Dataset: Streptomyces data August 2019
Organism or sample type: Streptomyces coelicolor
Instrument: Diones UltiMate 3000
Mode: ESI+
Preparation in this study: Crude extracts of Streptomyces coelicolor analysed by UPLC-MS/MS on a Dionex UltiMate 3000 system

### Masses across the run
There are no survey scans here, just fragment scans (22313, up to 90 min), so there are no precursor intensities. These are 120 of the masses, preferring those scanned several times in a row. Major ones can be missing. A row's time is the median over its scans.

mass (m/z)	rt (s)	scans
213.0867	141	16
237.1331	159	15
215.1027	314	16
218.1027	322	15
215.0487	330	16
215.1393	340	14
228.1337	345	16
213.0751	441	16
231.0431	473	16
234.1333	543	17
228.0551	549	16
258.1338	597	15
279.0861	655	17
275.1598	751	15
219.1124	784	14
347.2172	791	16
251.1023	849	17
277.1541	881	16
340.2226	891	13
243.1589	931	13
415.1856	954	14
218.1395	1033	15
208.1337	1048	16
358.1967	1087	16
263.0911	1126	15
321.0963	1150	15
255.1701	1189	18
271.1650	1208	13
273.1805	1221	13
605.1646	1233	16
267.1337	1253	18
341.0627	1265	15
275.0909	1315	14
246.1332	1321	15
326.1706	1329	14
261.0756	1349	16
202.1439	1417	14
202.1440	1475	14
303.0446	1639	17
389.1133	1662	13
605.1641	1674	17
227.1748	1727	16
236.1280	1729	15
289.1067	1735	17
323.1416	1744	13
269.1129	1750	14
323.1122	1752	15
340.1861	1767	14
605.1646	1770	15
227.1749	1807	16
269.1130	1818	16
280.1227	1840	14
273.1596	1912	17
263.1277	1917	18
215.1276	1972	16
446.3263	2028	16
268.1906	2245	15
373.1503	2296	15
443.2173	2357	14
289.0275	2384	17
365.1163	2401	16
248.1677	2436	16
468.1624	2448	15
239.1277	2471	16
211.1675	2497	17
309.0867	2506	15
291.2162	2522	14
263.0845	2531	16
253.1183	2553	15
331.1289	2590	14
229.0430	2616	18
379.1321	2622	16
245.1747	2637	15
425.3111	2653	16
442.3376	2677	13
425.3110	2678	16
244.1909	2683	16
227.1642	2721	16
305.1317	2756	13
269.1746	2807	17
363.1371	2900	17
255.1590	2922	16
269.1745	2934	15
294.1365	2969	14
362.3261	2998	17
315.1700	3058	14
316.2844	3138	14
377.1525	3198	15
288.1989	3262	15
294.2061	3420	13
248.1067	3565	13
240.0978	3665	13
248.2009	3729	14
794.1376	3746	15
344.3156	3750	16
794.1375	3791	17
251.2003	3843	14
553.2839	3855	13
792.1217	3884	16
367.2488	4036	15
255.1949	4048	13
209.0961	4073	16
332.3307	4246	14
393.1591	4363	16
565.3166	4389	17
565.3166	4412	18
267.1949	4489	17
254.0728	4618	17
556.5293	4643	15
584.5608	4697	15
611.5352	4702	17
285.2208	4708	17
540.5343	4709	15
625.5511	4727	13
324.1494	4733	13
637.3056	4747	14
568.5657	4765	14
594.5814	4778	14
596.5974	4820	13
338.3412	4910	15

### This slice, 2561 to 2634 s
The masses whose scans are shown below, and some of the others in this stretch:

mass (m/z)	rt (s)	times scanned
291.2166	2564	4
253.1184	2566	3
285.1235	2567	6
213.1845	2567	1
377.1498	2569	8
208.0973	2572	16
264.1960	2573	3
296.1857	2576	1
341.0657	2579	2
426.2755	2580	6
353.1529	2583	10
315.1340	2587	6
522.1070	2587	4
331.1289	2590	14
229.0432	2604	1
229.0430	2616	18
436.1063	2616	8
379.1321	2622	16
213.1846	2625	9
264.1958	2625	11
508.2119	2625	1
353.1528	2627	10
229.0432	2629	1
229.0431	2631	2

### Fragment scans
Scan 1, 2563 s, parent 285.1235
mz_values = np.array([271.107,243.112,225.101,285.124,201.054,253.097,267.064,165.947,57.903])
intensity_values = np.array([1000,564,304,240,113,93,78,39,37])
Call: Neutral losses: C2H2O to 243.112, C2H4O2 to 225.101. Peaks explained: 271.107 C15H15N2O3+, 243.112 C14H15N2O2+. C16H17N2O3+; most likely C16H16N2O3 as [M+H]+. No structure assigned. Confidence 0.71.

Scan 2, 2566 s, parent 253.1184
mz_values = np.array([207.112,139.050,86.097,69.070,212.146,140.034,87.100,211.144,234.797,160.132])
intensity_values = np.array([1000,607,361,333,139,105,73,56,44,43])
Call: Peaks explained: 207.112 C11H15N2O2+, 140.034 C6H6NO3+, 139.050 C6H7N2O2+, 86.097 C5H12N+, 69.070 C5H9+. C12H17N2O4+; most likely C12H16N2O4 as [M+H]+. No structure assigned. Confidence 0.99.
Ranked candidates for C12H16N2O4 [M+H]+:
  CCC(C)C(NC(=O)c1ncccc1O)C(=O)O 44%
  CCC(C)C(NC(=O)c1ccc[nH]c1=O)C(=O)O 4%
  other 52%

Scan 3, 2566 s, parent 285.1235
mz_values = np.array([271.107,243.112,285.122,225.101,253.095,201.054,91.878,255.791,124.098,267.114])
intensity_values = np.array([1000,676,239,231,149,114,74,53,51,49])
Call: Fragments: 271.107 C15H15N2O3+, 267.114 C16H15N2O2+, 253.095 C15H13N2O2+, 243.112 C14H15N2O2+, 225.101 C14H13N2O+, 201.054 C12H9O3+. C16H17N2O3+; most likely C16H16N2O3 as [M+H]+. No structure assigned. Confidence 0.70.

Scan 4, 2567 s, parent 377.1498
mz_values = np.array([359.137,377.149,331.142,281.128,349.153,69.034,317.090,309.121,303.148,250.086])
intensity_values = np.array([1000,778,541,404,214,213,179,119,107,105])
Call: C22H21N2O4+; most likely C22H20N2O4 as [M+H]+. No structure assigned. Confidence 0.75.

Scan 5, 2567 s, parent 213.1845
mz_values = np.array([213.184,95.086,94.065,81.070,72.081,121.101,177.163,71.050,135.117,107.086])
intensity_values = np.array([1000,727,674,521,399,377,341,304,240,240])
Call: Neutral losses: 2 H2O to 177.163. Fragments with one fitting formula: 95.086 C7H11+, 81.070 C6H9+, 71.050 C4H7O+.

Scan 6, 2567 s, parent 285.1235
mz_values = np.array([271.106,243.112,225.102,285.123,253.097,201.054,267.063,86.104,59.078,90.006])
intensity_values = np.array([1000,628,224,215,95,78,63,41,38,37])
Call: Peaks explained: 271.106 C15H15N2O3+, 243.112 C14H15N2O2+, 225.102 C14H13N2O+. C16H17N2O3+; most likely C16H16N2O3 as [M+H]+. No structure assigned. Confidence 0.71.

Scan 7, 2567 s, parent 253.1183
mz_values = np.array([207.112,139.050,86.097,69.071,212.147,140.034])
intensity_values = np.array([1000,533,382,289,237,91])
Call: C12H17N2O4+; most likely C12H16N2O4 as [M+H]+. No structure assigned. Confidence 0.95.
Ranked candidates for C12H16N2O4 [M+H]+:
  CCC(C)C(NC(=O)c1ncccc1O)C(=O)O 16%
  other 84%

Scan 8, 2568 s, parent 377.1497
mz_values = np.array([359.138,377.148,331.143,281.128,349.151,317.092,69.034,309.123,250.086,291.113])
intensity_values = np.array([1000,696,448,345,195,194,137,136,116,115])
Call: Peaks explained: 359.138 C22H19N2O3+, 331.143 C21H19N2O2+, 317.092 C19H13N2O3+, 309.123 C18H17N2O3+, 281.128 C17H17N2O2+, 69.034 C4H5O+. C22H21N2O4+; most likely C22H20N2O4 as [M+H]+. No structure assigned. Confidence 0.75.

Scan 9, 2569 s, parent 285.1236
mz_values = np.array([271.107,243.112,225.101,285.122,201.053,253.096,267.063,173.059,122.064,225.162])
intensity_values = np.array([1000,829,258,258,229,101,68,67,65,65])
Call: Assigned product ions: 271.107 C15H15N2O3+, 243.112 C14H15N2O2+, 225.101 C14H13N2O+. C16H17N2O3+; most likely C16H16N2O3 as [M+H]+. No structure assigned. Confidence 0.70.

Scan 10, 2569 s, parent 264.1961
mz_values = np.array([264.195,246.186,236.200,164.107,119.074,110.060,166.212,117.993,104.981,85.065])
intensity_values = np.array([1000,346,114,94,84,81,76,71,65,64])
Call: C16H26NO2+; most likely C16H25NO2 as [M+H]+. No structure assigned. Confidence 0.79.
Ranked candidates for C16H25NO2 [M+H]+:
  CC(=CC(=O)CC(C)C)CCCC1=CCN(C)C1=O (in silico) 14%
  3-undec-10-enoyl-3,4-dihydro-1H-pyridin-2-one, C=CCCCCCCCCC(=O)C1CC=CNC1=O 4%
  other 82%

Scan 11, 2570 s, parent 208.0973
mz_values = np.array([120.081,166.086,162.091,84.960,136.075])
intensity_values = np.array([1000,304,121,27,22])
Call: Neutral losses: C2H2O (ketene) to 166.086, CH2O2 (formic acid (or H2O + CO)) to 162.091. Characteristic ions: 120.081 phenylalanine immonium. [M+H]+ of N-acetylphenylalanine (C11H13NO3); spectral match. CC(=O)NC(Cc1ccccc1)C(=O)O

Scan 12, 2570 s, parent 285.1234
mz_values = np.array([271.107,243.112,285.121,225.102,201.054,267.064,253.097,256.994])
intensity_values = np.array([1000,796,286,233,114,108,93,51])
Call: C16H17N2O3+; most likely C16H16N2O3 as [M+H]+. No structure assigned. Confidence 0.71.

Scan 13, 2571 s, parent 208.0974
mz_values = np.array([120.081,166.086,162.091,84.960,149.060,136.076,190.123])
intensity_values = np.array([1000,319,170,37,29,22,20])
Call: Assigned ions: 166.086 C9H12NO2+, 162.091 C10H12NO+, 120.081 C8H10N+. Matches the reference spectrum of N-acetylphenylalanine. Formula C11H13NO3, ion [M+H]+, structure CC(=O)NC(Cc1ccccc1)C(=O)O.

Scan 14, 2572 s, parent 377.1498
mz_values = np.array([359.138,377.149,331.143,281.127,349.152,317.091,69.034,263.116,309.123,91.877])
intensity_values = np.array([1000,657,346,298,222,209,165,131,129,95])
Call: Assigned product ions: 359.138 C22H19N2O3+, 331.143 C21H19N2O2+. C22H21N2O4+; most likely C22H20N2O4 as [M+H]+. No structure assigned. Confidence 0.74.

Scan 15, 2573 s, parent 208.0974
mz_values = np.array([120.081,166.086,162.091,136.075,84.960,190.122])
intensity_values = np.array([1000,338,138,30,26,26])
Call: Assigned ions: 166.086 C9H12NO2+, 120.081 C8H10N+. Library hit: N-acetylphenylalanine; C11H13NO3; [M+H]+; CC(=O)NC(Cc1ccccc1)C(=O)O.

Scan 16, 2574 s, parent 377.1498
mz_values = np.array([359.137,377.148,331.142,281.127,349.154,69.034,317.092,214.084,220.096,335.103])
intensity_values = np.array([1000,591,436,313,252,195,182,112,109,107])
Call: Peaks explained: 359.137 C22H19N2O3+, 349.154 C21H21N2O3+, 331.142 C21H19N2O2+, 281.127 C17H17N2O2+. C22H21N2O4+; most likely C22H20N2O4 as [M+H]+. No structure assigned. Confidence 0.75.

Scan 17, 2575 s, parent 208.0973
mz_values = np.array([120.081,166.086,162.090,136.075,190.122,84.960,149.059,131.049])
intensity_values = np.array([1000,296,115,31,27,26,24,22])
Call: Fragments: 166.086 C9H12NO2+, 120.081 C8H10N+. C11H13NO3, seen as [M+H]+. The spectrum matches N-acetylphenylalanine, C(c1ccccc1)C(NC(C)=O)C(=O)O (MSI level 2).

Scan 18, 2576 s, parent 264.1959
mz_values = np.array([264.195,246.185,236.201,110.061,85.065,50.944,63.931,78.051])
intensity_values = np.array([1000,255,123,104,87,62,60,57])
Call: Fragments: 246.185 C16H24NO+, 236.201 C15H26NO+. Ion formula C16H26NO2+; adduct and structure open. Confidence 1.00.

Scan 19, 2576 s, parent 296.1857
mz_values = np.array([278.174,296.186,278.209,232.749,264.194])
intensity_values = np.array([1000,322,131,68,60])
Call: Neutral losses: H2O to 278.174. C16H26NO4+; most likely C16H25NO4 as [M+H]+. No structure assigned. Confidence 0.86.
Ranked candidates for C16H25NO4 [M+H]+:
  Serratanidine, CC1(O)CC(O)C23CCCN4CCCC42C(=O)CC3C1O 15%
  other 85%

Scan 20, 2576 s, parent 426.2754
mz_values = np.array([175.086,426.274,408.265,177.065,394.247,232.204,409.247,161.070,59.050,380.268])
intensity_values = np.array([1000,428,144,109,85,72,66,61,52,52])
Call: Fragments: 408.265 C25H34N3O2+, 177.065 C9H9N2O2+, 175.086 C10H11N2O+. Ion formula C25H36N3O3+; adduct and structure open. Confidence 1.00.

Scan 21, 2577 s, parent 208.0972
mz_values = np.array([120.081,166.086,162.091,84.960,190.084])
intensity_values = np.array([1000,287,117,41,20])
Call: Level 2: N-acetylphenylalanine | C11H13NO3 | [M+H]+ | CC(=O)NC(Cc1ccccc1)C(=O)O

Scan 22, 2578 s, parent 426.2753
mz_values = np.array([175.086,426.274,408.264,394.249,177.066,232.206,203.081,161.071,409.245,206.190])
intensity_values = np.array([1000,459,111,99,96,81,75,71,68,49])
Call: Fragments: 408.264 C25H34N3O2+, 394.249 C24H32N3O2+, 232.206 C16H26N+, 203.081 C11H11N2O2+, 177.066 C9H9N2O2+, 175.086 C10H11N2O+. Ion formula C25H36N3O3+; adduct and structure open. Confidence 1.00.

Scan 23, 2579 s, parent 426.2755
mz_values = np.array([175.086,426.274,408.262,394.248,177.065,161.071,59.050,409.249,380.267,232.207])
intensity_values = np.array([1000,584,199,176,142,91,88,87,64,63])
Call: Peaks explained: 408.262 C25H34N3O2+, 394.248 C24H32N3O2+, 177.065 C9H9N2O2+, 175.086 C10H11N2O+, 161.071 C9H9N2O+, 59.050 C3H7O+. Ion formula C25H36N3O3+; adduct and structure open. Confidence 1.00.

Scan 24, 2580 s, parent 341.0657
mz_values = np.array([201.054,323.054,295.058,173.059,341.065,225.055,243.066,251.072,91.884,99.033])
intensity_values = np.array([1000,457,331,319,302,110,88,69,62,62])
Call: Ion formula C18H13O7+; adduct and structure open. Confidence 0.99.

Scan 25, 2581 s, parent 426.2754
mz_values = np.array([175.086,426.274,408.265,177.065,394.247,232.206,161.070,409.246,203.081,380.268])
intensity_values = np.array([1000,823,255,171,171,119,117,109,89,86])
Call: Assigned product ions: 408.265 C25H34N3O2+, 394.247 C24H32N3O2+, 232.206 C16H26N+, 177.065 C9H9N2O2+, 175.086 C10H11N2O+, 161.070 C9H9N2O+. Ion formula C25H36N3O3+; adduct and structure open. Confidence 1.00.

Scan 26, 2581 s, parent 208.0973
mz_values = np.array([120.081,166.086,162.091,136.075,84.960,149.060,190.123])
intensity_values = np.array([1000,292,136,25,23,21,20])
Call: Assigned ions: 166.086 C9H12NO2+, 162.091 C10H12NO+, 120.081 C8H10N+. [M+H]+, C11H13NO3, CC(=O)NC(Cc1ccccc1)C(=O)O, N-acetylphenylalanine [level 2]

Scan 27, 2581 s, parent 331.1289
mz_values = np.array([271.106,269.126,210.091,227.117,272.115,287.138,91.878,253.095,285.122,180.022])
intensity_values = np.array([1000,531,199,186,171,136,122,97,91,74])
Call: Fragments: 271.106 C15H15N2O3+, 269.126 C16H17N2O2+, 227.117 C14H15N2O+, 210.091 C14H12NO+. C17H19N2O5+; most likely C17H18N2O5 as [M+H]+. No structure assigned. Confidence 0.93.

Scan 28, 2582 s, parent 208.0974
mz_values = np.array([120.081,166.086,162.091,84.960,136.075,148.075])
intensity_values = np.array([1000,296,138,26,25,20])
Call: Peaks explained: 166.086 C9H12NO2+, 162.091 C10H12NO+, 120.081 C8H10N+. C11H13NO3, seen as [M+H]+. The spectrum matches N-acetylphenylalanine, c1ccc(CC(NC(C)=O)C(=O)O)cc1 (MSI level 2).

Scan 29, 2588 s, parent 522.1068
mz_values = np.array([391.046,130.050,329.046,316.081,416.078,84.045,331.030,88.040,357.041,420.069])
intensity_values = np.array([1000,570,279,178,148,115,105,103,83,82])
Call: Assigned product ions: 391.046 C18H15O8S+, 130.050 C5H8NO3+. Tentative composition C23H24NO11S+. Confidence 0.51.

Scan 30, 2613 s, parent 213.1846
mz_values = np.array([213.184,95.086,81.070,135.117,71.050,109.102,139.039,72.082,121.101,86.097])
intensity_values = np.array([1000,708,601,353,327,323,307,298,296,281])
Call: Fragments with one fitting formula: 109.102 C8H13+, 95.086 C7H11+, 81.070 C6H9+.

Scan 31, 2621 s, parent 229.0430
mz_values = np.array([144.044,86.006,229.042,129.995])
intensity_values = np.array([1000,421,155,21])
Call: Assigned product ions: 144.044 C9H6NO+, 86.006 C3H4NS+. Tentatively Indothiazinone, O=C(c1nccs1)c1c[nH]c2ccccc12 (C12H8N2OS, [M+H]+). Confidence 0.54. Class: Indoles and derivatives.
Ranked candidates for C12H8N2OS [M+H]+:
  Indothiazinone, O=C(c1nccs1)c1c[nH]c2ccccc12 54%
  other 46%

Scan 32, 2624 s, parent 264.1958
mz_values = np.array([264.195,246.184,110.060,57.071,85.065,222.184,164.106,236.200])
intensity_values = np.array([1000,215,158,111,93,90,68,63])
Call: Peaks explained: 246.184 C16H24NO+, 222.184 C14H24NO+, 164.106 C10H14NO+, 110.060 C6H8NO+, 85.065 C5H9O+, 57.071 C4H9+. C16H26NO2+; most likely C16H25NO2 as [M+H]+. No structure assigned. Confidence 0.84.
Ranked candidates for C16H25NO2 [M+H]+:
  CC(=CC(=O)CC(C)C)CCCC1=CCN(C)C1=O (in silico) 14%
  3-undec-10-enoyl-3,4-dihydro-1H-pyridin-2-one, C=CCCCCCCCCC(=O)C1CC=CNC1=O 4%
  other 82%

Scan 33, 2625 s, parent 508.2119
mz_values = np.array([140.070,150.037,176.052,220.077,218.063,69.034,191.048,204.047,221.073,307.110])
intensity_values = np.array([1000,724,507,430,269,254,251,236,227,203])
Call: Fragments with one fitting formula: 69.034 C4H5O+.

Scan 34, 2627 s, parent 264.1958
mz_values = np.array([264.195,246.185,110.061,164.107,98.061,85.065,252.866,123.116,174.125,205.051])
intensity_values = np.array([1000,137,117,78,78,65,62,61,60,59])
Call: Peaks explained: 246.185 C16H24NO+, 110.061 C6H8NO+. Ion formula C16H26NO2+; adduct and structure open. Confidence 0.99.
Ranked candidates for C16H25NO2 [M+H]+:
  CC(=O)C(C)CCC1C2=C(CCNC2=O)CCC1C 16%
  other 84%

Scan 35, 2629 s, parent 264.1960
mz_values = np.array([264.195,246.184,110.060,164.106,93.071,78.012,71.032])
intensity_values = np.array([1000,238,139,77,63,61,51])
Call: Peaks explained: 246.184 C16H24NO+, 164.106 C10H14NO+, 110.060 C6H8NO+. C16H26NO2+; most likely C16H25NO2 as [M+H]+. No structure assigned. Confidence 0.78.
Ranked candidates for C16H25NO2 [M+H]+:
  Fawcettimine, CC1CC2CC(=O)C3CCCN4CCCC23C4(O)C1 26%
  Lycodoline, CC1CC2CC(=O)C3CCCN4CCCC2(O)C34C1 15%
  6alpha-Hydroxylycopodine, CC1CC2C(O)C(=O)C3CCCN4CCCC2C34C1 7%
  other 52%

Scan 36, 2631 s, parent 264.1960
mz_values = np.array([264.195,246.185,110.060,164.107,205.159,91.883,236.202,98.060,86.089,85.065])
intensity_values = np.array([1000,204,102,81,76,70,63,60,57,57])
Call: Fragment formulas: 246.185 C16H24NO+, 205.159 C14H21O+, 164.107 C10H14NO+, 110.060 C6H8NO+. C16H26NO2+; most likely C16H25NO2 as [M+H]+. No structure assigned. Confidence 0.79.
Ranked candidates for C16H25NO2 [M+H]+:
  CC(=CC(=O)CC(C)C)CCCC1=CCN(C)C1=O (in silico) 14%
  3-undec-10-enoyl-3,4-dihydro-1H-pyridin-2-one, C=CCCCCCCCCC(=O)C1CC=CNC1=O 4%
  other 82%

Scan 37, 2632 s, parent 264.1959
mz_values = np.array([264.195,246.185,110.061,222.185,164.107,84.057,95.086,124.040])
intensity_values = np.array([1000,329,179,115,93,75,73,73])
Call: Assigned product ions: 246.185 C16H24NO+, 110.061 C6H8NO+. C16H26NO2+; most likely C16H25NO2 as [M+H]+. No structure assigned. Confidence 0.90.
Ranked candidates for C16H25NO2 [M+H]+:
  Fawcettimine, CC1CC2CC(=O)C3CCCN4CCCC23C4(O)C1 20%
  Lycodoline, CC1CC2CC(=O)C3CCCN4CCCC2(O)C34C1 17%
  6alpha-Hydroxylycopodine, CC1CC2C(O)C(=O)C3CCCN4CCCC2C34C1 8%
  other 55%

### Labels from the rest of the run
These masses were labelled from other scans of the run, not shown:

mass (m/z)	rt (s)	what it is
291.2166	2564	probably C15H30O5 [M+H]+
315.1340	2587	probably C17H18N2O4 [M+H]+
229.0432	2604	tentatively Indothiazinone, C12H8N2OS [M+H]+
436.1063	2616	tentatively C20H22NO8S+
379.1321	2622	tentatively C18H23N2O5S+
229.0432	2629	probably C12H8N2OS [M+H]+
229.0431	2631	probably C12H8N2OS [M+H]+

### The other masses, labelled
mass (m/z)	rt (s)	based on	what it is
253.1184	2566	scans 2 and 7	probably C12H16N2O4 [M+H]+
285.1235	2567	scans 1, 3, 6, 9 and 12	probably C16H16N2O3 [M+H]+
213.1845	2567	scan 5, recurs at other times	unassigned (perhaps background, or a peak's tail)
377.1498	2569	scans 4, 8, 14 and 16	probably C22H20N2O4 [M+H]+
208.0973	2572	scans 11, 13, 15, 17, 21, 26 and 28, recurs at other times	putatively N-acetylphenylalanine, C11H13NO3 [M+H]+ (perhaps background, or a peak's tail)
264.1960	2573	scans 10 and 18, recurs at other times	probably C16H25NO2 [M+H]+ (perhaps background, or a peak's tail)
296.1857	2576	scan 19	probably C16H25NO4 [M+H]+
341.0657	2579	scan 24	C18H13O7+
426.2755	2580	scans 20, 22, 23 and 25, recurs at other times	C25H36N3O3+ (perhaps background, or a peak's tail)
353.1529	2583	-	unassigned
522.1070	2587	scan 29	tentatively C23H24NO11S+
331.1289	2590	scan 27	probably C17H18N2O5 [M+H]+
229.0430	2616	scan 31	tentatively Indothiazinone, C12H8N2OS [M+H]+
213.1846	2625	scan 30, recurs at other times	unassigned (perhaps background, or a peak's tail)
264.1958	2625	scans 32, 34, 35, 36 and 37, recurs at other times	probably C16H25NO2 [M+H]+ (perhaps background, or a peak's tail)
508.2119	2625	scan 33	unassigned
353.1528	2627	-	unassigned